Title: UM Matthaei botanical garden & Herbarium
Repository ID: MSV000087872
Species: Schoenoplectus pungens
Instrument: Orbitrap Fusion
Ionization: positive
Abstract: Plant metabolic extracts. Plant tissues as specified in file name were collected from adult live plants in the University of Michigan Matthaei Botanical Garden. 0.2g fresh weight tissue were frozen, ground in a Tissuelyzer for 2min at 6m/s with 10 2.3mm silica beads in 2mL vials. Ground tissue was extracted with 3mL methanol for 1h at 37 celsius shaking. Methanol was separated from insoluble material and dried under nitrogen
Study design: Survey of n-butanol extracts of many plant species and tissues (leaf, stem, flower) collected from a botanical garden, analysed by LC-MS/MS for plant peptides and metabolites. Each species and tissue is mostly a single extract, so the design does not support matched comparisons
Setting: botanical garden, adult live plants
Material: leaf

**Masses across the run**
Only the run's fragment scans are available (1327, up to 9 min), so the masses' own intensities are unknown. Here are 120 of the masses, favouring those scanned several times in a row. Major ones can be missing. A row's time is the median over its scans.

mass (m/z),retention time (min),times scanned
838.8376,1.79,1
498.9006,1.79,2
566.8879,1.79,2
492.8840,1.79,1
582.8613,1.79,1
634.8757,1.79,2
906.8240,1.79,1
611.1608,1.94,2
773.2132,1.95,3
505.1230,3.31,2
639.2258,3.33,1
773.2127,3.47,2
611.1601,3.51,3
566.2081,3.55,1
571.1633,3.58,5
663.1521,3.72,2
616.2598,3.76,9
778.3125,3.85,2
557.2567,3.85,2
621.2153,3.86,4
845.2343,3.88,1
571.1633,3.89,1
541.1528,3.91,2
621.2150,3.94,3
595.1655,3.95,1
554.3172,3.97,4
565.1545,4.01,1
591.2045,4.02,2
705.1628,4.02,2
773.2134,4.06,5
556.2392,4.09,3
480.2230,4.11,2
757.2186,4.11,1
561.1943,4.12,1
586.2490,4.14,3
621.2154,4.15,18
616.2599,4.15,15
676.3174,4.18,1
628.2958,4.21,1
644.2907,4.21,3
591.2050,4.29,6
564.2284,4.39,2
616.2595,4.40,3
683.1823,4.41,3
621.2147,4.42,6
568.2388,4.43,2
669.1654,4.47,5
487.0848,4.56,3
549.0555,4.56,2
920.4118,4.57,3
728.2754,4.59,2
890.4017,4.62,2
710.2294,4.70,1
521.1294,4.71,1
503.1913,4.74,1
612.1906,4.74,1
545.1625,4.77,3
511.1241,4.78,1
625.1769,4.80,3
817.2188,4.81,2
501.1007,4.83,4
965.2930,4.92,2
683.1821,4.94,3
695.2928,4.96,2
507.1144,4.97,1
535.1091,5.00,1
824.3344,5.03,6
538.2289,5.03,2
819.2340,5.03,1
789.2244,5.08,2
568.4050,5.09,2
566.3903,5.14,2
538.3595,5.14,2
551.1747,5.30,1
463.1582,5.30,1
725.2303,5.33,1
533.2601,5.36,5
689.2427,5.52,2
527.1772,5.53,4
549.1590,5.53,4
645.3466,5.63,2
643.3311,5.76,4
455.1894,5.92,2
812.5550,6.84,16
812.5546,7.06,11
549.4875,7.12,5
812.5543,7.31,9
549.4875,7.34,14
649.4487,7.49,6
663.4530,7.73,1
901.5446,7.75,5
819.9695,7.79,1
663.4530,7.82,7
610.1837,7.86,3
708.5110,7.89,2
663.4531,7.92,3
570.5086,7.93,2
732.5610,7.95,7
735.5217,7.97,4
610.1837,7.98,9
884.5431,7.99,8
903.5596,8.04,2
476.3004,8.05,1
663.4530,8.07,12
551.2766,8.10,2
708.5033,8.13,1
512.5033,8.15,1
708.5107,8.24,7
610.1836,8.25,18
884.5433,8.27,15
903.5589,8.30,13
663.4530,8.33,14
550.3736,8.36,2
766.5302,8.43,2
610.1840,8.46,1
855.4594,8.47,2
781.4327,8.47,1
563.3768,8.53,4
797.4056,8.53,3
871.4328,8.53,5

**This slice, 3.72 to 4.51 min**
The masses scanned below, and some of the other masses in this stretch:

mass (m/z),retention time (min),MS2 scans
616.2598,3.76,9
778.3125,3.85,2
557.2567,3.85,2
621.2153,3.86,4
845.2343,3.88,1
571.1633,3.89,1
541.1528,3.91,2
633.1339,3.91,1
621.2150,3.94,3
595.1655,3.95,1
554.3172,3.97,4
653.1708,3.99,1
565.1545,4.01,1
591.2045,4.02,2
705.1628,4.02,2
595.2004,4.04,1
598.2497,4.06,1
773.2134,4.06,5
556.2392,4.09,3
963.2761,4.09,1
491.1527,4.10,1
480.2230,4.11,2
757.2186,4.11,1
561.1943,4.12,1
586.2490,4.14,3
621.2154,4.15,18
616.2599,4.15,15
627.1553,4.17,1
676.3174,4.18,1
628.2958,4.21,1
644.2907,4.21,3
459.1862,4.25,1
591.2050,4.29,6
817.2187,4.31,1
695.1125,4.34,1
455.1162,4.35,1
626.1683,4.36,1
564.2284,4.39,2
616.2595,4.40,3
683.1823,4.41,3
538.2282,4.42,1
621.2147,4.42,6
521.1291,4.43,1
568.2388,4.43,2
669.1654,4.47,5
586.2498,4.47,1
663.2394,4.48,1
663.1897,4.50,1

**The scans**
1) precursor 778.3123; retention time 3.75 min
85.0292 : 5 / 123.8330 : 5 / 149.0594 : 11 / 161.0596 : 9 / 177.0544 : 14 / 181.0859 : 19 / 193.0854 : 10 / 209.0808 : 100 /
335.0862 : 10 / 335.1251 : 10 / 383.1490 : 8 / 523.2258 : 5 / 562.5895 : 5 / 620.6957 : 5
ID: Ion C34H52NO19+, likely [M+NH4]+ of C34H48O19; structure open. Confidence 0.95.
Assigned peaks:
m/z 85.0292 C4H5O2+
m/z 149.0594 C9H9O2+
m/z 161.0596 C10H9O2+
m/z 177.0544 C10H9O3+
m/z 181.0859 C10H13O3+
m/z 193.0854 C11H13O3+
m/z 209.0808 C11H13O4+
m/z 383.1490 C22H23O6+

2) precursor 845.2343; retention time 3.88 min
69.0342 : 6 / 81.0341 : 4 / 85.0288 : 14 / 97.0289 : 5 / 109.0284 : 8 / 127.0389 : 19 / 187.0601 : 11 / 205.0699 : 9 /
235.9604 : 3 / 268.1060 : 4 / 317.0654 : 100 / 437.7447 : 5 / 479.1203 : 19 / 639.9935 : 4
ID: Ion C36H45O23+, likely [M+H]+ of C36H44O23; structure open. Confidence 0.99. Class: Flavonoids.
Assigned peaks:
m/z 69.0342 C4H5O+
m/z 85.0288 C4H5O2+
m/z 97.0289 C5H5O2+
m/z 109.0284 C6H5O2+
m/z 127.0389 C6H7O3+
m/z 187.0601 C8H11O5+
m/z 205.0699 C8H13O6+
m/z 317.0654 C16H13O7+
m/z 479.1203 C22H23O12+
Candidates for C36H44O23 [M+H]+, with the chance of each:
COc1cc(-c2oc3cc(OC4OC(CO)C(O)C(O)C4O)cc(O)c3c(=O)c2OC2OC(CO)C(O)C(O)C2OC2OC(COC(C)=O)C(O)C(O)C2O)ccc1O (in silico): 0.10
COc1cc(-c2oc3cc(OC4OC(CO)C(O)C(O)C4O)cc(O)c3c(=O)c2OC2OC(COC(C)=O)C(O)C(O)C2OC2OC(CO)C(O)C(O)C2O)ccc1O (in silico): 0.06
other: 0.84

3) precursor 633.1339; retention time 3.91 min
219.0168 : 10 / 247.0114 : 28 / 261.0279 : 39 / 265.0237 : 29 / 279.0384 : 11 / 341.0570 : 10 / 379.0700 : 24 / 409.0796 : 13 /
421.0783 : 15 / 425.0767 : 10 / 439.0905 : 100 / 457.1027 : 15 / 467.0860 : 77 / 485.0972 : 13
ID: Precursor loses C6H8O6 to 457.1027. No formula scored well. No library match.

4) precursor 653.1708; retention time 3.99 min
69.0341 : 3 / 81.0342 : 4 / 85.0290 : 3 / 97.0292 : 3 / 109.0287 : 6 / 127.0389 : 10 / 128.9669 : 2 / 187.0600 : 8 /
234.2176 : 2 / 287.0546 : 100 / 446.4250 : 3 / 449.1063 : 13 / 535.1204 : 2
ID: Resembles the [M+H]+ spectrum of kaempferol-3-O-hexoxyl-hexoside (O=c1c(OC2OC(COC3OC(CO)C(O)C(O)C3O)C(O)C(O)C2O)c(-c2ccc(O)cc2)oc2cc(O)cc(O)c12, m/z 611.1607); the precursor differs by +C2H2O. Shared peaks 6, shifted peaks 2. Ion C29H33O17+, neutral C29H32O17. The link is tentative.
Assigned peaks:
m/z 69.0341 C4H5O+
m/z 81.0342 C5H5O+
m/z 85.0290 C4H5O2+
m/z 97.0292 C5H5O2+
m/z 109.0287 C6H5O2+
m/z 127.0389 C6H7O3+
m/z 187.0600 C8H11O5+
m/z 287.0546 C15H11O6+
m/z 449.1063 C21H21O11+

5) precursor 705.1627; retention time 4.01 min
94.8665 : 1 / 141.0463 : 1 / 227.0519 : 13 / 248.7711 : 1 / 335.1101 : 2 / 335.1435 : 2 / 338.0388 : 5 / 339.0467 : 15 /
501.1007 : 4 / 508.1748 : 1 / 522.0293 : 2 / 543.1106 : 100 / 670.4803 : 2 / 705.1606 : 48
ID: The ion is C30H34NaO18+. Confidence 0.97.
Assigned peaks:
m/z 227.0519 C8H12NaO6+
m/z 339.0467 C16H12NaO7+
m/z 543.1106 C24H24NaO13+
m/z 705.1606 C30H34NaO18+ precursor

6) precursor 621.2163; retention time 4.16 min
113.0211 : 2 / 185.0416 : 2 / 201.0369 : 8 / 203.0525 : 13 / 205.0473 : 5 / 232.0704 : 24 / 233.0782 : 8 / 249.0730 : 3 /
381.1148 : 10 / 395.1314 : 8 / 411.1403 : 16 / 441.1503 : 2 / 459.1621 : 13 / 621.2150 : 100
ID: [M+Na]+ of C28H38O14; a weak lead is COc1cc(C(O)C(COC2OC(CO)C(O)C(O)C2O)Oc2c(OC)cc(C=CCO)cc2OC)cc(OC)c1O or something close to it. Confidence 0.52.
Assigned peaks:
m/z 113.0211 C3H6NaO3+
m/z 185.0416 C6H10NaO5+
m/z 201.0369 C6H10NaO6+
m/z 203.0525 C6H12NaO6+
m/z 205.0473 C9H10NaO4+
m/z 232.0704 C11H13NaO4+•
m/z 233.0782 C11H14NaO4+
m/z 249.0730 C11H14NaO5+
m/z 381.1148 C16H22NaO9+
m/z 395.1314 C17H24NaO9+
m/z 411.1403 C21H24NaO7+
m/z 441.1503 C22H26NaO8+
m/z 459.1621 C22H28NaO9+
m/z 621.2150 C28H38NaO14+ precursor

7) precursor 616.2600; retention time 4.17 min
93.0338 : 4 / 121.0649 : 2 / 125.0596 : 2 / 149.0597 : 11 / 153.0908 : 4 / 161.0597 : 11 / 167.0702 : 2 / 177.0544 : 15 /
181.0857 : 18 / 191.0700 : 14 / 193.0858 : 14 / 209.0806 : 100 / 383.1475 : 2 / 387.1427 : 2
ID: Appears at about the same time as scan 6, and the two masses fit one molecule, C28H38O14, as [M+Na]+ there and [M+NH4]+ here. From this scan alone: [M+NH4]+ of C28H38O14; a weak lead is COc1cc(C=CCO)cc(OC)c1OC(CO)C(O)c1cc(OC)c(OC2OC(CO)C(O)C(O)C2O)c(OC)c1 or something close to it. Confidence 0.52. Class: Lignan glycosides.
Assigned peaks:
m/z 149.0597 C9H9O2+
m/z 153.0908 C9H13O2+
m/z 161.0597 C10H9O2+
m/z 177.0544 C10H9O3+
m/z 181.0857 C10H13O3+
m/z 191.0700 C11H11O3+
m/z 193.0858 C11H13O3+
m/z 209.0806 C11H13O4+
Candidates for C28H38O14 [M+NH4]+, with the chance of each:
COc1cc(C=CCO)cc(OC)c1OC(CO)C(O)c1cc(OC)c(OC2OC(CO)C(O)C(O)C2O)c(OC)c1: 0.11
COc1cc(C(O)C(COC2OC(CO)C(O)C(O)C2O)Oc2c(OC)cc(C=CCO)cc2OC)cc(OC)c1O: 0.09
COc1cc(C(O)C(CO)Oc2c(OC)cc(C=CCOC3OC(CO)C(O)C(O)C3O)cc2OC)cc(OC)c1O: 0.04
COc1cc(C(O)C(COC2C(O)OC(CO)C(O)C2O)Oc2c(OC)cc(C=CCO)cc2OC)cc(OC)c1O: 0.03
other: 0.73

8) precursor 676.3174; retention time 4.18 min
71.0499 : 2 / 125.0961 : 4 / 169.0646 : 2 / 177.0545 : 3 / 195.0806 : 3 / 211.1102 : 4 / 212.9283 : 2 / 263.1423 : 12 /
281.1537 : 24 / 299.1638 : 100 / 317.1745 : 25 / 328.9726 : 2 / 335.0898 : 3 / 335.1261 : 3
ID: Ion formula probably C31H50NO15+. This ion alone may not settle the call. Confidence 0.69.
Assigned peaks:
m/z 263.1423 C19H19O+
m/z 281.1537 C19H21O2+
m/z 299.1638 C19H23O3+
m/z 317.1745 C19H25O4+

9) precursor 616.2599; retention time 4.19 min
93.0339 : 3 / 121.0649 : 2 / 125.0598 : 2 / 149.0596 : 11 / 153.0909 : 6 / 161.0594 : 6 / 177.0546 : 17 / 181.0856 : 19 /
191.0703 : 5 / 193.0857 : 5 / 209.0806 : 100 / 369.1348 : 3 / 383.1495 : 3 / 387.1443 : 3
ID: Comes out with scan 6, and the two masses fit one molecule, C28H38O14, as [M+Na]+ there and [M+NH4]+ here. Going by this scan only: [M+NH4]+ of C28H38O14; a weak lead is COc1cc(C=CCO)cc(OC)c1OC(CO)C(O)c1cc(OC)c(OC2OC(CO)C(O)C(O)C2O)c(OC)c1 or something close to it. Confidence 0.52. Class: Lignan glycosides.
Assigned peaks:
m/z 149.0596 C9H9O2+
m/z 153.0909 C9H13O2+
m/z 161.0594 C10H9O2+
m/z 177.0546 C10H9O3+
m/z 181.0856 C10H13O3+
m/z 191.0703 C11H11O3+
m/z 193.0857 C11H13O3+
m/z 209.0806 C11H13O4+
Candidates for C28H38O14 [M+NH4]+, with the chance of each:
COc1cc(C=CCO)cc(OC)c1OC(CO)C(O)c1cc(OC)c(OC2OC(CO)C(O)C(O)C2O)c(OC)c1: 0.11
COc1cc(C(O)C(COC2OC(CO)C(O)C(O)C2O)Oc2c(OC)cc(C=CCO)cc2OC)cc(OC)c1O: 0.09
COc1cc(C(O)C(CO)Oc2c(OC)cc(C=CCOC3OC(CO)C(O)C(O)C3O)cc2OC)cc(OC)c1O: 0.04
COc1cc(C(O)C(COC2C(O)OC(CO)C(O)C2O)Oc2c(OC)cc(C=CCO)cc2OC)cc(OC)c1O: 0.03
other: 0.73

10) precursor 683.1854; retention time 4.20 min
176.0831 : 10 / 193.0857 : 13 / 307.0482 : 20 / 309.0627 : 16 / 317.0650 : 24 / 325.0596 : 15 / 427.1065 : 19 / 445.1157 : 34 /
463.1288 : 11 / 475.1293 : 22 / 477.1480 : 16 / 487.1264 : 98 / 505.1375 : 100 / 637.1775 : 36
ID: Ion formula probably C30H35O18+. This scan alone may not settle the call. Confidence 0.70.
Assigned peaks:
m/z 193.0857 C11H13O3+
m/z 317.0650 C16H13O7+
m/z 427.1065 C15H23O14+
m/z 445.1157 C22H21O10+
m/z 463.1288 C15H27O16+
m/z 475.1293 C16H27O16+
m/z 487.1264 C24H23O11+
m/z 637.1775 C29H33O16+

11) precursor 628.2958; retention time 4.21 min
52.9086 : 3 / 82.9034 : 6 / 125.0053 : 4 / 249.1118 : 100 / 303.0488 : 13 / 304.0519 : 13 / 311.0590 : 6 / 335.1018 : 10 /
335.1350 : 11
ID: Ion formula probably C30H46NO13+. This scan alone may not settle the call. Confidence 0.79.
Assigned peaks:
m/z 249.1118 C14H17O4+
m/z 303.0488 C15H11O7+
m/z 304.0519 C7H14NO12+
m/z 335.1350 C14H23O9+

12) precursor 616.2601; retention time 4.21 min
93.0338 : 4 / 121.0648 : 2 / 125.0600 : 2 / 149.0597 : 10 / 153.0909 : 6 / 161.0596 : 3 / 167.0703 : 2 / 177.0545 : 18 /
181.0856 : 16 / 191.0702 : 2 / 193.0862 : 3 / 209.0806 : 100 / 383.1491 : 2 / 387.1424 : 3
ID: Elutes with scan 6, and together they fit one molecule, C28H38O14, as [M+Na]+ there and [M+NH4]+ here. From this scan alone: [M+NH4]+ of C28H38O14; a weak lead is COc1cc(C=CCO)cc(OC)c1OC(CO)C(O)c1cc(OC)c(OC2OC(CO)C(O)C(O)C2O)c(OC)c1 or something close to it. Confidence 0.52. Class: Lignan glycosides.
Assigned peaks:
m/z 149.0597 C9H9O2+
m/z 153.0909 C9H13O2+
m/z 177.0545 C10H9O3+
m/z 181.0856 C10H13O3+
m/z 209.0806 C11H13O4+
Candidates for C28H38O14 [M+NH4]+, with the chance of each:
COc1cc(C=CCO)cc(OC)c1OC(CO)C(O)c1cc(OC)c(OC2OC(CO)C(O)C(O)C2O)c(OC)c1: 0.11
COc1cc(C(O)C(COC2OC(CO)C(O)C(O)C2O)Oc2c(OC)cc(C=CCO)cc2OC)cc(OC)c1O: 0.09
COc1cc(C(O)C(CO)Oc2c(OC)cc(C=CCOC3OC(CO)C(O)C(O)C3O)cc2OC)cc(OC)c1O: 0.04
COc1cc(C(O)C(COC2C(O)OC(CO)C(O)C2O)Oc2c(OC)cc(C=CCO)cc2OC)cc(OC)c1O: 0.03
other: 0.73

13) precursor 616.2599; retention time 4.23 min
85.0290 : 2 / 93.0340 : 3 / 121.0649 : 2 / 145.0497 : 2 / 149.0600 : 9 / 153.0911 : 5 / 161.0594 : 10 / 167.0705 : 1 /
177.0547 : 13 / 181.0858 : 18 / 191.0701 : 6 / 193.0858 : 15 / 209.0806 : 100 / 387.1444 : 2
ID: Comes out with scan 6, and together they fit one molecule, C28H38O14, as [M+Na]+ there and [M+NH4]+ here. Going by this scan only: [M+NH4]+ of C28H38O14; a weak lead is COc1cc(C=CCO)cc(OC)c1OC(CO)C(O)c1cc(OC)c(OC2OC(CO)C(O)C(O)C2O)c(OC)c1 or something close to it. Confidence 0.52. Class: Lignan glycosides.
Assigned peaks:
m/z 149.0600 C9H9O2+
m/z 153.0911 C9H13O2+
m/z 161.0594 C10H9O2+
m/z 177.0547 C10H9O3+
m/z 181.0858 C10H13O3+
m/z 191.0701 C11H11O3+
m/z 193.0858 C11H13O3+
m/z 209.0806 C11H13O4+
Candidates for C28H38O14 [M+NH4]+, with the chance of each:
COc1cc(C=CCO)cc(OC)c1OC(CO)C(O)c1cc(OC)c(OC2OC(CO)C(O)C(O)C2O)c(OC)c1: 0.11
COc1cc(C(O)C(COC2OC(CO)C(O)C(O)C2O)Oc2c(OC)cc(C=CCO)cc2OC)cc(OC)c1O: 0.09
COc1cc(C(O)C(CO)Oc2c(OC)cc(C=CCOC3OC(CO)C(O)C(O)C3O)cc2OC)cc(OC)c1O: 0.04
COc1cc(C(O)C(COC2C(O)OC(CO)C(O)C2O)Oc2c(OC)cc(C=CCO)cc2OC)cc(OC)c1O: 0.03
other: 0.73

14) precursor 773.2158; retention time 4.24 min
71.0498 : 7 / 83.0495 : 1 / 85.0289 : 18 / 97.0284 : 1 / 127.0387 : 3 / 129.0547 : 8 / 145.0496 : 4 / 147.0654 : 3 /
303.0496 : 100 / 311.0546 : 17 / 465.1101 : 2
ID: Ion C33H41O21+, likely [M+H]+ of C33H40O21; structure open. Confidence 0.97. Class: Flavonoids.
Assigned peaks:
m/z 71.0498 C4H7O+
m/z 85.0289 C4H5O2+
m/z 129.0547 C6H9O3+
m/z 303.0496 C15H11O7+
m/z 311.0546 C17H11O6+
Candidates for C33H40O21 [M+H]+, with the chance of each:
CC1OC(OC2C(Oc3c(-c4ccc(O)c(O)c4)oc4cc(OC5OC(CO)C(O)C(O)C5O)cc(O)c4c3=O)OC(CO)C(O)C2O)C(O)C(O)C1O: 0.08
CC1OC(OCC2OC(Oc3c(-c4ccc(O)cc4)oc4cc(O)c(OC5OC(CO)C(O)C(O)C5O)c(O)c4c3=O)C(O)C(O)C2O)C(O)C(O)C1O: 0.04
CC1OC(OCC2OC(Oc3cc(O)c4c(=O)c(OC5OC(CO)C(O)C(O)C5O)c(-c5ccc(O)c(O)c5)oc4c3)C(O)C(O)C2O)C(O)C(O)C1O: 0.03
other: 0.85

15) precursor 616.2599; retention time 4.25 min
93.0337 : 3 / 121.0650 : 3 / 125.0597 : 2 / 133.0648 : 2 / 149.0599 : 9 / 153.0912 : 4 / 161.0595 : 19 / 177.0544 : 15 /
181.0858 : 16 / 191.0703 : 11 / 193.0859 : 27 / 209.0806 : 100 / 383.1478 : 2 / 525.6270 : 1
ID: Appears at about the same time as scan 6, and together they fit one molecule, C28H38O14, as [M+Na]+ there and [M+NH4]+ here. From this scan alone: [M+NH4]+ of C28H38O14; a weak lead is COc1cc(C=CCO)cc(OC)c1OC(CO)C(O)c1cc(OC)c(OC2OC(CO)C(O)C(O)C2O)c(OC)c1 or something close to it. Confidence 0.52. Class: Lignan glycosides.
Assigned peaks:
m/z 149.0599 C9H9O2+
m/z 153.0912 C9H13O2+
m/z 161.0595 C10H9O2+
m/z 177.0544 C10H9O3+
m/z 181.0858 C10H13O3+
m/z 191.0703 C11H11O3+
m/z 193.0859 C11H13O3+
m/z 209.0806 C11H13O4+
Candidates for C28H38O14 [M+NH4]+, with the chance of each:
COc1cc(C=CCO)cc(OC)c1OC(CO)C(O)c1cc(OC)c(OC2OC(CO)C(O)C(O)C2O)c(OC)c1: 0.11
COc1cc(C(O)C(COC2OC(CO)C(O)C(O)C2O)Oc2c(OC)cc(C=CCO)cc2OC)cc(OC)c1O: 0.09
COc1cc(C(O)C(CO)Oc2c(OC)cc(C=CCOC3OC(CO)C(O)C(O)C3O)cc2OC)cc(OC)c1O: 0.04
COc1cc(C(O)C(COC2C(O)OC(CO)C(O)C2O)Oc2c(OC)cc(C=CCO)cc2OC)cc(OC)c1O: 0.03
other: 0.73

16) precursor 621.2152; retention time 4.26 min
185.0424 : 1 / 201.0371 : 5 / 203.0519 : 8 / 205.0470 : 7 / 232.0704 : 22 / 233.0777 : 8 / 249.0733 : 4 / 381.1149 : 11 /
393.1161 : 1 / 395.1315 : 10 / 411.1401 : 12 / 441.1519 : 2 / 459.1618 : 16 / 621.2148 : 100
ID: [M+Na]+ of C28H38O14; a weak lead is COc1cc(C(O)C(COC2OC(CO)C(O)C(O)C2O)Oc2c(OC)cc(C=CCO)cc2OC)cc(OC)c1O or something close to it. Confidence 0.52.
Assigned peaks:
m/z 185.0424 C6H10NaO5+
m/z 201.0371 C6H10NaO6+
m/z 203.0519 C6H12NaO6+
m/z 205.0470 C9H10NaO4+
m/z 232.0704 C11H13NaO4+•
m/z 233.0777 C11H14NaO4+
m/z 249.0733 C11H14NaO5+
m/z 381.1149 C16H22NaO9+
m/z 393.1161 C17H22NaO9+
m/z 395.1315 C17H24NaO9+
m/z 411.1401 C21H24NaO7+
m/z 441.1519 C22H26NaO8+
m/z 459.1618 C22H28NaO9+
m/z 621.2148 C28H38NaO14+ precursor

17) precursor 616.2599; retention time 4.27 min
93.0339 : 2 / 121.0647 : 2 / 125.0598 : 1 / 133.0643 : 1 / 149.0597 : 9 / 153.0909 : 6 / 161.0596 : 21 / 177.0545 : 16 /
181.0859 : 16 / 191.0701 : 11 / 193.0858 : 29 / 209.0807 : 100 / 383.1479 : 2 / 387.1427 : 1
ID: Appears at about the same time as scan 6, and the two masses fit one molecule, C28H38O14, as [M+Na]+ there and [M+NH4]+ here. Going by this scan only: [M+NH4]+ of C28H38O14; a weak lead is COc1cc(C=CCO)cc(OC)c1OC(CO)C(O)c1cc(OC)c(OC2OC(CO)C(O)C(O)C2O)c(OC)c1 or something close to it. Confidence 0.52. Class: Lignan glycosides.
Assigned peaks:
m/z 149.0597 C9H9O2+
m/z 153.0909 C9H13O2+
m/z 161.0596 C10H9O2+
m/z 177.0545 C10H9O3+
m/z 181.0859 C10H13O3+
m/z 191.0701 C11H11O3+
m/z 193.0858 C11H13O3+
m/z 209.0807 C11H13O4+
Candidates for C28H38O14 [M+NH4]+, with the chance of each:
COc1cc(C=CCO)cc(OC)c1OC(CO)C(O)c1cc(OC)c(OC2OC(CO)C(O)C(O)C2O)c(OC)c1: 0.11
COc1cc(C(O)C(COC2OC(CO)C(O)C(O)C2O)Oc2c(OC)cc(C=CCO)cc2OC)cc(OC)c1O: 0.09
COc1cc(C(O)C(CO)Oc2c(OC)cc(C=CCOC3OC(CO)C(O)C(O)C3O)cc2OC)cc(OC)c1O: 0.04
COc1cc(C(O)C(COC2C(O)OC(CO)C(O)C2O)Oc2c(OC)cc(C=CCO)cc2OC)cc(OC)c1O: 0.03
other: 0.73

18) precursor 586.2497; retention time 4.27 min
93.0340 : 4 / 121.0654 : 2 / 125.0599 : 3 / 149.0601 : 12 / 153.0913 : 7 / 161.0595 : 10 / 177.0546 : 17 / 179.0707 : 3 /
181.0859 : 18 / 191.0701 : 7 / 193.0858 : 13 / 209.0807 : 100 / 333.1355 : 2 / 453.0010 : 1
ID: [M+NH4]+ of C27H36O13; a weak lead is Citrusin B, COc1cc(C(O)C(CO)Oc2c(OC)cc(C=CCO)cc2OC)ccc1OC1OC(CO)C(O)C(O)C1O or something close to it. Confidence 0.52.
Assigned peaks:
m/z 93.0340 C6H5O+
m/z 149.0601 C9H9O2+
m/z 153.0913 C9H13O2+
m/z 161.0595 C10H9O2+
m/z 177.0546 C10H9O3+
m/z 181.0859 C10H13O3+
m/z 191.0701 C11H11O3+
m/z 193.0858 C11H13O3+
m/z 209.0807 C11H13O4+
Candidates for C27H36O13 [M+NH4]+, with the chance of each:
Citrusin B, COc1cc(C(O)C(CO)Oc2c(OC)cc(C=CCO)cc2OC)ccc1OC1OC(CO)C(O)C(O)C1O: 0.30
Guaiacylglycerol beta-sinapyl ether 7-O-glucoside, COc1cc(C(OC2OC(CO)C(O)C(O)C2O)C(CO)Oc2c(OC)cc(C=CCO)cc2OC)ccc1O: 0.11
COc1cc(C(O)C(CO)Oc2c(OC)cc(C=CCOC3OC(CO)C(O)C(O)C3O)cc2OC)ccc1O: 0.03
other: 0.56

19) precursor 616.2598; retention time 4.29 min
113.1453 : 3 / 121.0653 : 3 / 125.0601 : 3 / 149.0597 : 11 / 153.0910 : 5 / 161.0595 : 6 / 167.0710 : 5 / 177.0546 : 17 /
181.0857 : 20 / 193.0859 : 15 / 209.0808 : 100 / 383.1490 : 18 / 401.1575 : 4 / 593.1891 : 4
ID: Comes out with scan 6, and together they fit one molecule, C28H38O14, as [M+Na]+ there and [M+NH4]+ here. From this scan alone: [M+NH4]+ of C28H38O14; a weak lead is COc1cc(C=CCO)cc(OC)c1OC(CO)C(O)c1cc(OC)c(OC2OC(CO)C(O)C(O)C2O)c(OC)c1 or something close to it. Confidence 0.52. Class: Lignan glycosides.
Assigned peaks:
m/z 149.0597 C9H9O2+
m/z 153.0910 C9H13O2+
m/z 161.0595 C10H9O2+
m/z 167.0710 C9H11O3+
m/z 177.0546 C10H9O3+
m/z 181.0857 C10H13O3+
m/z 193.0859 C11H13O3+
m/z 209.0808 C11H13O4+
Candidates for C28H38O14 [M+NH4]+, with the chance of each:
COc1cc(C=CCO)cc(OC)c1OC(CO)C(O)c1cc(OC)c(OC2OC(CO)C(O)C(O)C2O)c(OC)c1: 0.11
COc1cc(C(O)C(COC2OC(CO)C(O)C(O)C2O)Oc2c(OC)cc(C=CCO)cc2OC)cc(OC)c1O: 0.09
COc1cc(C(O)C(CO)Oc2c(OC)cc(C=CCOC3OC(CO)C(O)C(O)C3O)cc2OC)cc(OC)c1O: 0.04
COc1cc(C(O)C(COC2C(O)OC(CO)C(O)C2O)Oc2c(OC)cc(C=CCO)cc2OC)cc(OC)c1O: 0.03
other: 0.73

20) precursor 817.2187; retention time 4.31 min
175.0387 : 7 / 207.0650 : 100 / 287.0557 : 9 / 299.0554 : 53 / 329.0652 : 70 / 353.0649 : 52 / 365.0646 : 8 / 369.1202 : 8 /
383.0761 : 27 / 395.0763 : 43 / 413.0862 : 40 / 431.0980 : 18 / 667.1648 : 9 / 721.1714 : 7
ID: [M+H]+ of C38H40O20; a weak lead is 7-O-(6-sinapoylglucosyl)isoorientin, COc1cc(C=CC(=O)OCC2OC(Oc3cc4oc(-c5ccc(O)c(O)c5)cc(=O)c4c(O)c3C3OC(CO)C(O)C(O)C3O)C(O)C(O)C2O)cc(OC)c1O or something close to it. Confidence 0.52. Class: Flavonoids.
Assigned peaks:
m/z 175.0387 C10H7O3+
m/z 207.0650 C11H11O4+
m/z 287.0557 C15H11O6+
m/z 299.0554 C16H11O6+
m/z 329.0652 C17H13O7+
m/z 353.0649 C19H13O7+
m/z 365.0646 C20H13O7+
m/z 369.1202 C17H21O9+
m/z 383.0761 C20H15O8+
m/z 395.0763 C21H15O8+
m/z 413.0862 C21H17O9+
m/z 431.0980 C21H19O10+
m/z 667.1648 C33H31O15+
Candidates for C38H40O20 [M+H]+, with the chance of each:
7-O-(6-sinapoylglucosyl)isoorientin, COc1cc(C=CC(=O)OCC2OC(Oc3cc4oc(-c5ccc(O)c(O)c5)cc(=O)c4c(O)c3C3OC(CO)C(O)C(O)C3O)C(O)C(O)C2O)cc(OC)c1O: 0.27
other: 0.73

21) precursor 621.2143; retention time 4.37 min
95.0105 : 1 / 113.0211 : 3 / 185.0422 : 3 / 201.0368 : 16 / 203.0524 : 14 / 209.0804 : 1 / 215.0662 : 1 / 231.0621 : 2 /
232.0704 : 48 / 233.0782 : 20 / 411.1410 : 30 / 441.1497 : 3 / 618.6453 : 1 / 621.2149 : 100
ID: Ion C28H38NaO14+, likely [M+Na]+ of C28H38O14; structure open. Confidence 1.00.
Assigned peaks:
m/z 113.0211 C3H6NaO3+
m/z 185.0422 C6H10NaO5+
m/z 201.0368 C6H10NaO6+
m/z 203.0524 C6H12NaO6+
m/z 232.0704 C11H13NaO4+•
m/z 233.0782 C11H14NaO4+
m/z 411.1410 C21H24NaO7+
m/z 621.2149 C28H38NaO14+ precursor
Candidates for C28H38O14 [M+Na]+, with the chance of each:
COc1cc(C(OC2OC(CO)C(O)C(O)C2O)C(CO)Oc2c(OC)cc(C=CCO)cc2OC)cc(OC)c1O: 0.49
COc1cc(C(O)C(COC2OC(CO)C(O)C(O)C2O)Oc2c(OC)cc(CC=CO)cc2OC)cc(OC)c1O: 0.10
COc1cc(C(O)C(COC2C(O)OC(CO)C(O)C2O)Oc2c(OC)cc(C=CCO)cc2OC)cc(OC)c1O: 0.04
other: 0.37

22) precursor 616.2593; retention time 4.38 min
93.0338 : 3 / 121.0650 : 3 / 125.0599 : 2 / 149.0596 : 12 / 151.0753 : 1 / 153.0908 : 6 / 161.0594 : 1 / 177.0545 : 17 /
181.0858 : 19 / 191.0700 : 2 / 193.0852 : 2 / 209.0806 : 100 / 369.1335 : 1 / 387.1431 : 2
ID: Comes out with scan 21, and the two masses fit one molecule, C28H38O14, as [M+Na]+ there and [M+NH4]+ here. [M+NH4]+ of C28H38O14; a weak lead is COc1cc(C=CCO)cc(OC)c1OC(CO)C(O)c1cc(OC)c(OC2OC(CO)C(O)C(O)C2O)c(OC)c1 or something close to it. Confidence 0.52. Class: Lignan glycosides.
Assigned peaks:
m/z 149.0596 C9H9O2+
m/z 153.0908 C9H13O2+
m/z 177.0545 C10H9O3+
m/z 181.0858 C10H13O3+
m/z 209.0806 C11H13O4+
Candidates for C28H38O14 [M+NH4]+, with the chance of each:
COc1cc(C=CCO)cc(OC)c1OC(CO)C(O)c1cc(OC)c(OC2OC(CO)C(O)C(O)C2O)c(OC)c1: 0.11
COc1cc(C(O)C(COC2OC(CO)C(O)C(O)C2O)Oc2c(OC)cc(C=CCO)cc2OC)cc(OC)c1O: 0.09
COc1cc(C(O)C(CO)Oc2c(OC)cc(C=CCOC3OC(CO)C(O)C(O)C3O)cc2OC)cc(OC)c1O: 0.04
COc1cc(C(O)C(COC2C(O)OC(CO)C(O)C2O)Oc2c(OC)cc(C=CCO)cc2OC)cc(OC)c1O: 0.03
other: 0.73

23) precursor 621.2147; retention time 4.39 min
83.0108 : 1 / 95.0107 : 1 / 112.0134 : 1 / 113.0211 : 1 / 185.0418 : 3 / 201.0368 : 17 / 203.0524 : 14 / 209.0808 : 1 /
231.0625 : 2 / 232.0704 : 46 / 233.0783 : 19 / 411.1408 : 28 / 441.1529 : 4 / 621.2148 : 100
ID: Elutes with scan 22, and the two masses fit one molecule, C28H38O14, as [M+NH4]+ there and [M+Na]+ here. The ion is then C28H38NaO14+.
Assigned peaks:
m/z 185.0418 C6H10NaO5+
m/z 201.0368 C6H10NaO6+
m/z 203.0524 C6H12NaO6+
m/z 232.0704 C11H13NaO4+•
m/z 233.0783 C11H14NaO4+
m/z 411.1408 C21H24NaO7+
m/z 441.1529 C22H26NaO8+
m/z 621.2148 C28H38NaO14+ precursor
Candidates for C28H38O14 [M+Na]+, with the chance of each:
COc1cc(C(OC2OC(CO)C(O)C(O)C2O)C(CO)Oc2c(OC)cc(C=CCO)cc2OC)cc(OC)c1O: 0.49
COc1cc(C(O)C(COC2OC(CO)C(O)C(O)C2O)Oc2c(OC)cc(CC=CO)cc2OC)cc(OC)c1O: 0.10
COc1cc(C(O)C(COC2C(O)OC(CO)C(O)C2O)Oc2c(OC)cc(C=CCO)cc2OC)cc(OC)c1O: 0.04
other: 0.37

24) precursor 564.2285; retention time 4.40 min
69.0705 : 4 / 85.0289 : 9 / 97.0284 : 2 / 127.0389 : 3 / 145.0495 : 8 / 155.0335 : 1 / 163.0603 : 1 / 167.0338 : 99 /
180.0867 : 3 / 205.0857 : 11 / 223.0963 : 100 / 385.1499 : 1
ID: Ion C24H38NO14+, likely [M+NH4]+ of C24H34O14; structure open. Confidence 0.99. Class: Tannins.
Assigned peaks:
m/z 85.0289 C4H5O2+
m/z 145.0495 C6H9O4+
m/z 167.0338 C8H7O4+
m/z 205.0857 C12H13O3+
m/z 223.0963 C12H15O4+

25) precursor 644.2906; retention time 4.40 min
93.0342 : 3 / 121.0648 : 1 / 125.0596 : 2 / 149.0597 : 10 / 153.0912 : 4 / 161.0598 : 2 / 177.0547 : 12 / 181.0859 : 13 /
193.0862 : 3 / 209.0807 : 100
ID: Ion C30H46NO14+, likely [M+NH4]+ of C30H42O14; structure open. Confidence 0.97.
Assigned peaks:
m/z 149.0597 C9H9O2+
m/z 153.0912 C9H13O2+
m/z 177.0547 C10H9O3+
m/z 181.0859 C10H13O3+
m/z 209.0807 C11H13O4+

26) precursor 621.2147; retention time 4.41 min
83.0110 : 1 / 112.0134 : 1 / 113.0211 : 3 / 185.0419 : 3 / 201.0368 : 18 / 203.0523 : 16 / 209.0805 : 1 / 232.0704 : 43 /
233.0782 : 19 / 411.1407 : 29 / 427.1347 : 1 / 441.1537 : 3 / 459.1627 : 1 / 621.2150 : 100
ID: Comes out with scan 22, and the two masses fit one molecule, C28H38O14, as [M+NH4]+ there and [M+Na]+ here. The ion is then C28H38NaO14+.
Assigned peaks:
m/z 113.0211 C3H6NaO3+
m/z 185.0419 C6H10NaO5+
m/z 201.0368 C6H10NaO6+
m/z 203.0523 C6H12NaO6+
m/z 232.0704 C11H13NaO4+•
m/z 233.0782 C11H14NaO4+
m/z 411.1407 C21H24NaO7+
m/z 441.1537 C22H26NaO8+
m/z 621.2150 C28H38NaO14+ precursor
Candidates for C28H38O14 [M+Na]+, with the chance of each:
COc1cc(C(OC2OC(CO)C(O)C(O)C2O)C(CO)Oc2c(OC)cc(C=CCO)cc2OC)cc(OC)c1O: 0.49
COc1cc(C(O)C(COC2OC(CO)C(O)C(O)C2O)Oc2c(OC)cc(CC=CO)cc2OC)cc(OC)c1O: 0.10
COc1cc(C(O)C(COC2C(O)OC(CO)C(O)C2O)Oc2c(OC)cc(C=CCO)cc2OC)cc(OC)c1O: 0.04
other: 0.37

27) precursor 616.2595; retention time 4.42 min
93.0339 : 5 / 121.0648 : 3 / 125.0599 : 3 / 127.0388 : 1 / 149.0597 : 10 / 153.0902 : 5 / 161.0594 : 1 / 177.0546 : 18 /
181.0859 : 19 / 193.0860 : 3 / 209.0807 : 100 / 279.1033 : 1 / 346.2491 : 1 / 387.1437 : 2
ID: Elutes with scan 21, and the two masses fit one molecule, C28H38O14, as [M+Na]+ there and [M+NH4]+ here. [M+NH4]+ of C28H38O14; a weak lead is COc1cc(C=CCO)cc(OC)c1OC(CO)C(O)c1cc(OC)c(OC2OC(CO)C(O)C(O)C2O)c(OC)c1 or something close to it. Confidence 0.52. Class: Lignan glycosides.
Assigned peaks:
m/z 93.0339 C6H5O+
m/z 149.0597 C9H9O2+
m/z 153.0902 C9H13O2+
m/z 177.0546 C10H9O3+
m/z 181.0859 C10H13O3+
m/z 209.0807 C11H13O4+
Candidates for C28H38O14 [M+NH4]+, with the chance of each:
COc1cc(C=CCO)cc(OC)c1OC(CO)C(O)c1cc(OC)c(OC2OC(CO)C(O)C(O)C2O)c(OC)c1: 0.11
COc1cc(C(O)C(COC2OC(CO)C(O)C(O)C2O)Oc2c(OC)cc(C=CCO)cc2OC)cc(OC)c1O: 0.09
COc1cc(C(O)C(CO)Oc2c(OC)cc(C=CCOC3OC(CO)C(O)C(O)C3O)cc2OC)cc(OC)c1O: 0.04
COc1cc(C(O)C(COC2C(O)OC(CO)C(O)C2O)Oc2c(OC)cc(C=CCO)cc2OC)cc(OC)c1O: 0.03
other: 0.73

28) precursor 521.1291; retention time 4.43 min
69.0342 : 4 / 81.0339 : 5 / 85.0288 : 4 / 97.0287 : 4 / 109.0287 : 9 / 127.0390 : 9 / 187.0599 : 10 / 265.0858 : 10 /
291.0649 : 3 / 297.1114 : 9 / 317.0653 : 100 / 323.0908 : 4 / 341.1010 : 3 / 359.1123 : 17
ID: Ion C24H25O13+, likely [M+H]+ of C24H24O13; structure open. Confidence 0.96. Class: Flavonoids.
Assigned peaks:
m/z 81.0339 C5H5O+
m/z 109.0287 C6H5O2+
m/z 127.0390 C6H7O3+
m/z 187.0599 C8H11O5+
m/z 265.0858 C17H13O3+
m/z 297.1114 C18H17O4+
m/z 317.0653 C16H13O7+
m/z 359.1123 C19H19O7+
Candidates for C24H24O13 [M+H]+, with the chance of each:
isorhamnetin 3-(6''-acetylgalactoside), COc1cc(-c2oc3cc(O)cc(O)c3c(=O)c2OC2OC(COC(C)=O)C(O)C(O)C2O)ccc1O: 0.15
other: 0.85

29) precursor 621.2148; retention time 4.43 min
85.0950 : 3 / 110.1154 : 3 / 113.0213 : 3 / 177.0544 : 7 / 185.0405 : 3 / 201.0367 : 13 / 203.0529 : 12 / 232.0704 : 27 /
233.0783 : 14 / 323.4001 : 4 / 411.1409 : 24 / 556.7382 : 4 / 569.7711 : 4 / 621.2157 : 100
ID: Elutes with scan 22, and the two masses fit one molecule, C28H38O14, as [M+NH4]+ there and [M+Na]+ here. So this ion is probably C28H38NaO14+.
Assigned peaks:
m/z 113.0213 C3H6NaO3+
m/z 177.0544 C10H9O3+
m/z 201.0367 C6H10NaO6+
m/z 203.0529 C6H12NaO6+
m/z 232.0704 C11H13NaO4+•
m/z 233.0783 C11H14NaO4+
m/z 411.1409 C21H24NaO7+
m/z 621.2157 C28H38NaO14+ precursor
Candidates for C28H38O14 [M+Na]+, with the chance of each:
COc1cc(C(OC2OC(CO)C(O)C(O)C2O)C(CO)Oc2c(OC)cc(C=CCO)cc2OC)cc(OC)c1O: 0.49
COc1cc(C(O)C(COC2OC(CO)C(O)C(O)C2O)Oc2c(OC)cc(CC=CO)cc2OC)cc(OC)c1O: 0.10
COc1cc(C(O)C(COC2C(O)OC(CO)C(O)C2O)Oc2c(OC)cc(C=CCO)cc2OC)cc(OC)c1O: 0.04
other: 0.37

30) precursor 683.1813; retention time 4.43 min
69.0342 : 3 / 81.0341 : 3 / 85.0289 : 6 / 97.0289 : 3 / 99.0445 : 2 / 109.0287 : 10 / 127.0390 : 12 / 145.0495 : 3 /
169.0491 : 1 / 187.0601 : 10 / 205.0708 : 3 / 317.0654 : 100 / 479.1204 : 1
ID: Level 3: related to the [M+H]+ ion of RH-Mpap, COc1cc(O)c2c(=O)c(OC3OC(CO)C(O)C(O)C3OC3OC(CO)C(O)C(O)C3O)c(-c3ccc(O)c(O)c3)oc2c1, with +C2H2O (+42.0106 Da). (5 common, 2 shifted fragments) That gives C30H34O18 ([M+H]+). The scaffold is a hypothesis.
Assigned peaks:
m/z 69.0342 C4H5O+
m/z 81.0341 C5H5O+
m/z 85.0289 C4H5O2+
m/z 97.0289 C5H5O2+
m/z 99.0445 C5H7O2+
m/z 109.0287 C6H5O2+
m/z 127.0390 C6H7O3+
m/z 169.0491 C8H9O4+
m/z 317.0654 C16H13O7+

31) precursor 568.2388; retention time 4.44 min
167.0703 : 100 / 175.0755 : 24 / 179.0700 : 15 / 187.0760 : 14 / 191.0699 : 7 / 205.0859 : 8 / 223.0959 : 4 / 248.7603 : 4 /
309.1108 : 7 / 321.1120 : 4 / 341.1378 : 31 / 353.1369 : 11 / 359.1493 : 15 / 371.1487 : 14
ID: [M+NH4]+ of C27H34O12; a weak lead is Scorzonoside, COc1cc(C2Oc3c(OC)cc(C=CCO)cc3C2CO)cc(OC)c1OC1OC(CO)C(O)C(O)C1O or something close to it. Confidence 0.52. Class: 2-arylbenzofuran flavonoids.
Assigned peaks:
m/z 167.0703 C9H11O3+
m/z 175.0755 C11H11O2+
m/z 179.0700 C10H11O3+
m/z 187.0760 C12H11O2+
m/z 191.0699 C11H11O3+
m/z 205.0859 C12H13O3+
m/z 223.0959 C12H15O4+
m/z 309.1108 C19H17O4+
m/z 341.1378 C20H21O5+
m/z 359.1493 C20H23O6+
m/z 371.1487 C21H23O6+
Candidates for C27H34O12 [M+NH4]+, with the chance of each:
Scorzonoside, COc1cc(C2Oc3c(OC)cc(C=CCO)cc3C2CO)cc(OC)c1OC1OC(CO)C(O)C(O)C1O: 0.13
COc1cc(C2Oc3c(OC)cc(C=CCO)cc3C2COC2OC(CO)C(O)C(O)C2O)cc(OC)c1O: 0.04
other: 0.83

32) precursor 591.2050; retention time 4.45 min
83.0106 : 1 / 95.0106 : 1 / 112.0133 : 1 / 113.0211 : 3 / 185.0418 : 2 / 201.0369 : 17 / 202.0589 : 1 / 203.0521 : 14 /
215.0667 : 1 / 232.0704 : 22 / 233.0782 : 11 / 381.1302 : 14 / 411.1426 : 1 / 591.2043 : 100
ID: Ion C27H36NaO13+, likely [M+Na]+ of C27H36O13; structure open. Confidence 0.96.
Assigned peaks:
m/z 95.0106 C3H4NaO2+
m/z 113.0211 C3H6NaO3+
m/z 185.0418 C6H10NaO5+
m/z 201.0369 C6H10NaO6+
m/z 203.0521 C6H12NaO6+
m/z 232.0704 C11H13NaO4+•
m/z 233.0782 C11H14NaO4+
m/z 381.1302 C20H22NaO6+
m/z 411.1426 C21H24NaO7+
m/z 591.2043 C27H36NaO13+ precursor
Candidates for C27H36O13 [M+Na]+, with the chance of each:
Guaiacylglycerol beta-sinapyl ether 7-O-glucoside, COc1cc(C(OC2OC(CO)C(O)C(O)C2O)C(CO)Oc2c(OC)cc(C=CCO)cc2OC)ccc1O: 0.46
COc1cc(C=CCO)ccc1OC(CO)C(OC1OC(CO)C(O)C(O)C1O)c1cc(OC)c(O)c(OC)c1: 0.13
Citrusin B, COc1cc(C(O)C(CO)Oc2c(OC)cc(C=CCO)cc2OC)ccc1OC1OC(CO)C(O)C(O)C1O: 0.06
other: 0.35

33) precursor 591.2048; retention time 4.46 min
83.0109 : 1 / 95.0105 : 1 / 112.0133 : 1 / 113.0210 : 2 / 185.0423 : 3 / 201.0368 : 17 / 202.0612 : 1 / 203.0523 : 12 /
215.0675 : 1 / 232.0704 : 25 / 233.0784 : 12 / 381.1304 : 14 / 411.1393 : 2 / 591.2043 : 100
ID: Ion C27H36NaO13+, likely [M+Na]+ of C27H36O13; structure open. Confidence 0.96.
Assigned peaks:
m/z 113.0210 C3H6NaO3+
m/z 185.0423 C6H10NaO5+
m/z 201.0368 C6H10NaO6+
m/z 203.0523 C6H12NaO6+
m/z 232.0704 C11H13NaO4+•
m/z 233.0784 C11H14NaO4+
m/z 381.1304 C20H22NaO6+
m/z 591.2043 C27H36NaO13+ precursor
Candidates for C27H36O13 [M+Na]+, with the chance of each:
Guaiacylglycerol beta-sinapyl ether 7-O-glucoside, COc1cc(C(OC2OC(CO)C(O)C(O)C2O)C(CO)Oc2c(OC)cc(C=CCO)cc2OC)ccc1O: 0.46
COc1cc(C=CCO)ccc1OC(CO)C(OC1OC(CO)C(O)C(O)C1O)c1cc(OC)c(O)c(OC)c1: 0.13
Citrusin B, COc1cc(C(O)C(CO)Oc2c(OC)cc(C=CCO)cc2OC)ccc1OC1OC(CO)C(O)C(O)C1O: 0.06
other: 0.35

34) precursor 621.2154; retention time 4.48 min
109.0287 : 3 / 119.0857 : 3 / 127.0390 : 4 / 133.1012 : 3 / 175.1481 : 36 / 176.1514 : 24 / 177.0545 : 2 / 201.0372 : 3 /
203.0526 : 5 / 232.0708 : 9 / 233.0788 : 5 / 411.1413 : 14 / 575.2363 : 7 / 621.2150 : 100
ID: Comes out with scan 22, and the two masses fit one molecule, C28H38O14, as [M+NH4]+ there and [M+Na]+ here. The ion is then C28H38NaO14+.
Assigned peaks:
m/z 109.0287 C6H5O2+
m/z 119.0857 C9H11+
m/z 127.0390 C6H7O3+
m/z 133.1012 C10H13+
m/z 175.1481 C13H19+
m/z 177.0545 C10H9O3+
m/z 201.0372 C6H10NaO6+
m/z 203.0526 C6H12NaO6+
m/z 232.0708 C11H13NaO4+•
m/z 233.0788 C11H14NaO4+
m/z 411.1413 C21H24NaO7+
m/z 621.2150 C28H38NaO14+ precursor
Candidates for C28H38O14 [M+Na]+, with the chance of each:
COc1cc(C(OC2OC(CO)C(O)C(O)C2O)C(CO)Oc2c(OC)cc(C=CCO)cc2OC)cc(OC)c1O: 0.19
COc1cc(C(O)C(COC2OC(CO)C(O)C(O)C2O)Oc2c(OC)cc(CC=CO)cc2OC)cc(OC)c1O: 0.15
COc1cc(C(O)C(COC2C(O)OC(CO)C(O)C2O)Oc2c(OC)cc(C=CCO)cc2OC)cc(OC)c1O: 0.04
other: 0.62

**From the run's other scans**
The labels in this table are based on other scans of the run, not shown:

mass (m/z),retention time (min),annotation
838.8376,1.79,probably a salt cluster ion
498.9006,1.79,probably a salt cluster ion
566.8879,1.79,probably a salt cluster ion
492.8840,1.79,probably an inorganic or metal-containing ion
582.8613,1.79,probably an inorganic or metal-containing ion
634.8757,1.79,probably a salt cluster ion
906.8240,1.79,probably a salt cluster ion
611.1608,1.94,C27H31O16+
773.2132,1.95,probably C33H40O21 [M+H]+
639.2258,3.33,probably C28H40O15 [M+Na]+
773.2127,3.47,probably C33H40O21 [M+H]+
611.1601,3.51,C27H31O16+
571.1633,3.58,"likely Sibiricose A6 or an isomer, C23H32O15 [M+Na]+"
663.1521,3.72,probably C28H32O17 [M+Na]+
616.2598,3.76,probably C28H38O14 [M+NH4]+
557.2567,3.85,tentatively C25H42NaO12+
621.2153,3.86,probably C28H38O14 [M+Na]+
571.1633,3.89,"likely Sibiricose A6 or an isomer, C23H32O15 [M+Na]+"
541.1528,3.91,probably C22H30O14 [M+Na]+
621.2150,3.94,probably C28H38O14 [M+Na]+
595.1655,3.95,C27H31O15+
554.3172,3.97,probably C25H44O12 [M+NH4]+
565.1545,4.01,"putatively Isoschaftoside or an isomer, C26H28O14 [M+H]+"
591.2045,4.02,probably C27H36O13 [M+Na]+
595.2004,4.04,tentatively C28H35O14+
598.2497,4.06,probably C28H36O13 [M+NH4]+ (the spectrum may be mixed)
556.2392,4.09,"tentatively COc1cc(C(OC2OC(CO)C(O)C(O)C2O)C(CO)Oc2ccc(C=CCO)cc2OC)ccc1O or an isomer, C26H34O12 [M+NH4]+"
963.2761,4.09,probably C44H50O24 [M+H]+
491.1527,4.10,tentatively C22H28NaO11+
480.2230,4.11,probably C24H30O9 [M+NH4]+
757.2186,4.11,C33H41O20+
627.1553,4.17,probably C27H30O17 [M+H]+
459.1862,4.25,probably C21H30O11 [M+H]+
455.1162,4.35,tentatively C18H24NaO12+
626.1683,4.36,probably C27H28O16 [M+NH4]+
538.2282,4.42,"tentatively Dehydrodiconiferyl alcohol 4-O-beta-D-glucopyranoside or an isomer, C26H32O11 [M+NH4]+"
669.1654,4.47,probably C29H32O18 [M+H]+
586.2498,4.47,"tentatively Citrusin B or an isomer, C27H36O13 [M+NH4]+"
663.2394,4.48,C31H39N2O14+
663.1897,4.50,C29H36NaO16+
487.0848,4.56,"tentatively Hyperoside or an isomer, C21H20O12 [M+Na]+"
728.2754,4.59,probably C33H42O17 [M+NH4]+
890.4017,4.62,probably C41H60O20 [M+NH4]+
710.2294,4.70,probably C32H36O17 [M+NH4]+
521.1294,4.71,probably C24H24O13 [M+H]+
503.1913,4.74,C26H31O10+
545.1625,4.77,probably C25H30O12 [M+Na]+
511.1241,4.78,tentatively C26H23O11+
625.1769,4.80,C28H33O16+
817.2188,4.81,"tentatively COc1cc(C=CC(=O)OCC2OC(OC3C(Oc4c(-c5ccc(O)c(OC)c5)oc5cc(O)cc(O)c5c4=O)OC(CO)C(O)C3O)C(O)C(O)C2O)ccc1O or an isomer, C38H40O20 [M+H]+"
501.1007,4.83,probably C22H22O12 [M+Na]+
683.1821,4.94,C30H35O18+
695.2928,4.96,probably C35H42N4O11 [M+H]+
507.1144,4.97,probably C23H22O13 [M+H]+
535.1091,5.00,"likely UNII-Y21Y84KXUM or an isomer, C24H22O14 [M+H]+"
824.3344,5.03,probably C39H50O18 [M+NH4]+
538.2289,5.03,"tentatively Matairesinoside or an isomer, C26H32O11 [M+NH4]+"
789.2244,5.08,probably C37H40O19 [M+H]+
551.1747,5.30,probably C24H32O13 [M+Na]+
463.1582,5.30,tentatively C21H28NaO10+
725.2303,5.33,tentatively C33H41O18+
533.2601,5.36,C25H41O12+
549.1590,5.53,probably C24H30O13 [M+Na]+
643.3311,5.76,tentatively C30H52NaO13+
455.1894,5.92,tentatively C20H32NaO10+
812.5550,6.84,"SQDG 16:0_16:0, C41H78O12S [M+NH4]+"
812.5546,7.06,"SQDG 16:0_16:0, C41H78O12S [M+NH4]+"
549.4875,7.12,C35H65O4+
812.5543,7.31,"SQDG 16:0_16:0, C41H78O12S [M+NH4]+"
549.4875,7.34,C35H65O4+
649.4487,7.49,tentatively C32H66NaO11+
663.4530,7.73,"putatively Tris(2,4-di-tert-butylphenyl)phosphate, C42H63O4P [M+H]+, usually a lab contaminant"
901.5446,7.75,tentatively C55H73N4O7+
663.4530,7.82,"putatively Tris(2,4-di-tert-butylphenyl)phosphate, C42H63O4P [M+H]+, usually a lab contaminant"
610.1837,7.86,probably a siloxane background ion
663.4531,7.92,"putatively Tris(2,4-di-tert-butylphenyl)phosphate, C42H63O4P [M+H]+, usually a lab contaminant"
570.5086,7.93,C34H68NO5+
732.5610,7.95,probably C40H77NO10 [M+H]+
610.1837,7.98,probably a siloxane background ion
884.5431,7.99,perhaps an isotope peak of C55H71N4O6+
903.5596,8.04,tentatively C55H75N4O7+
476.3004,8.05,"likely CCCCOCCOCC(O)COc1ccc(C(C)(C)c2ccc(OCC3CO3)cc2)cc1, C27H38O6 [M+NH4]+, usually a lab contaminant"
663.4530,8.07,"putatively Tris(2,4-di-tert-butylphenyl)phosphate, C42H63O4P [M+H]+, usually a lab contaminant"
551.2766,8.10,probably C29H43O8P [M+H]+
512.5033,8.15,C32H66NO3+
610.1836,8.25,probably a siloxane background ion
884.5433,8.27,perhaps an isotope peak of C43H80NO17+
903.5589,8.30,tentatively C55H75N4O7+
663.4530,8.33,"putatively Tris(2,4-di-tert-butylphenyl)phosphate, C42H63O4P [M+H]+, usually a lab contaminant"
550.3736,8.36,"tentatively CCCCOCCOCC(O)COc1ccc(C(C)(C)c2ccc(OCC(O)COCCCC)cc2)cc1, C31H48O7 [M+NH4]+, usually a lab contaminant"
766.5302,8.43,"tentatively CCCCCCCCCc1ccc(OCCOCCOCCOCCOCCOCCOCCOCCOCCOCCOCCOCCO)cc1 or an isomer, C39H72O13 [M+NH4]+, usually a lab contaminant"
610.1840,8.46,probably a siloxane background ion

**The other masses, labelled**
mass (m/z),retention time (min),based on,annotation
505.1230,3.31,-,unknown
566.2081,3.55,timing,probably [M+NH4]+ of the molecule that gives 571.1633 (likely Sibiricose A6 or an isomer)
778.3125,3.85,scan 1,probably C34H48O19 [M+NH4]+
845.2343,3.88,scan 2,probably C36H44O23 [M+H]+
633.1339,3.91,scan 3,unknown
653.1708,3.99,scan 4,probably C29H32O17 [M+H]+
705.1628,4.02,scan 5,C30H34NaO18+
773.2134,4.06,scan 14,probably C33H40O21 [M+H]+
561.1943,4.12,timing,probably [M+Na]+ of the molecule that gives 556.2392 (C26H34O12)
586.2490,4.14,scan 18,"tentatively Citrusin B or an isomer, C27H36O13 [M+NH4]+"
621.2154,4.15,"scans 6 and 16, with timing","tentatively COc1cc(C(O)C(COC2OC(CO)C(O)C(O)C2O)Oc2c(OC)cc(C=CCO)cc2OC)cc(OC)c1O or an isomer, C28H38O14 [M+Na]+, though it may just be [M+Na]+ of the molecule that gives 616.2599 (C28H38O14)"
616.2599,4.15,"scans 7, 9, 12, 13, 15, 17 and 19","tentatively COc1cc(C=CCO)cc(OC)c1OC(CO)C(O)c1cc(OC)c(OC2OC(CO)C(O)C(O)C2O)c(OC)c1 or an isomer, C28H38O14 [M+NH4]+"
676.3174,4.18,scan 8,tentatively C31H50NO15+
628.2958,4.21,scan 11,tentatively C30H46NO13+
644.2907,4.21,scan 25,probably C30H42O14 [M+NH4]+
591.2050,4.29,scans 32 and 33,probably C27H36O13 [M+Na]+
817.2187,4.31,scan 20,"tentatively 7-O-(6-sinapoylglucosyl)isoorientin or an isomer, C38H40O20 [M+H]+"
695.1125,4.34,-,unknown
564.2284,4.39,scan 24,probably C24H34O14 [M+NH4]+
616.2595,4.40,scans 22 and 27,"tentatively COc1cc(C=CCO)cc(OC)c1OC(CO)C(O)c1cc(OC)c(OC2OC(CO)C(O)C(O)C2O)c(OC)c1 or an isomer, C28H38O14 [M+NH4]+"
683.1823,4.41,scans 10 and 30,probably C30H34O18 [M+H]+
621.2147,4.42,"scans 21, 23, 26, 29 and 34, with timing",probably [M+Na]+ of the molecule that gives 616.2595 (C28H38O14)
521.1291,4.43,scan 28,probably C24H24O13 [M+H]+
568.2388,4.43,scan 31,"tentatively Scorzonoside or an isomer, C27H34O12 [M+NH4]+"
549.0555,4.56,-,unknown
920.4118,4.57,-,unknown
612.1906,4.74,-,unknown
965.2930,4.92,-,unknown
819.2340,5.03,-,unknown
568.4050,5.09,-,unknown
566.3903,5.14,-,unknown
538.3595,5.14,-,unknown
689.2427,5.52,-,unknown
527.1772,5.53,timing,probably [M+H]+ of the molecule that gives 549.1590 (C24H30O13)
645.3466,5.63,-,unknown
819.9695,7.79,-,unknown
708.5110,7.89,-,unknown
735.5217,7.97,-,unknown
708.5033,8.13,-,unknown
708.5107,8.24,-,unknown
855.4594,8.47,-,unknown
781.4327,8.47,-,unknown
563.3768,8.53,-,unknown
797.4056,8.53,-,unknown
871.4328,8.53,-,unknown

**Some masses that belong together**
- At 3.58 min, 2 masses probably come from one molecule, likely Sibiricose A6 or an isomer (C23H32O15): 571.1633 [M+Na]+ and 566.2081 [M+NH4]+.
- At 4.09 min, 2 masses probably come from one molecule, tentatively COc1cc(C(OC2OC(CO)C(O)C(O)C2O)C(CO)Oc2ccc(C=CCO)cc2OC)ccc1O or an isomer (C26H34O12): 556.2392 [M+NH4]+ and 561.1943 [M+Na]+.
- At 4.40 min, 2 masses probably come from one molecule, tentatively COc1cc(C=CCO)cc(OC)c1OC(CO)C(O)c1cc(OC)c(OC2OC(CO)C(O)C(O)C2O)c(OC)c1 or an isomer (C28H38O14): 616.2595 [M+NH4]+ and 621.2147 [M+Na]+.
- At 5.53 min, 2 masses probably come from one molecule, C24H30O13: 549.1590 [M+Na]+ and 527.1772 [M+H]+.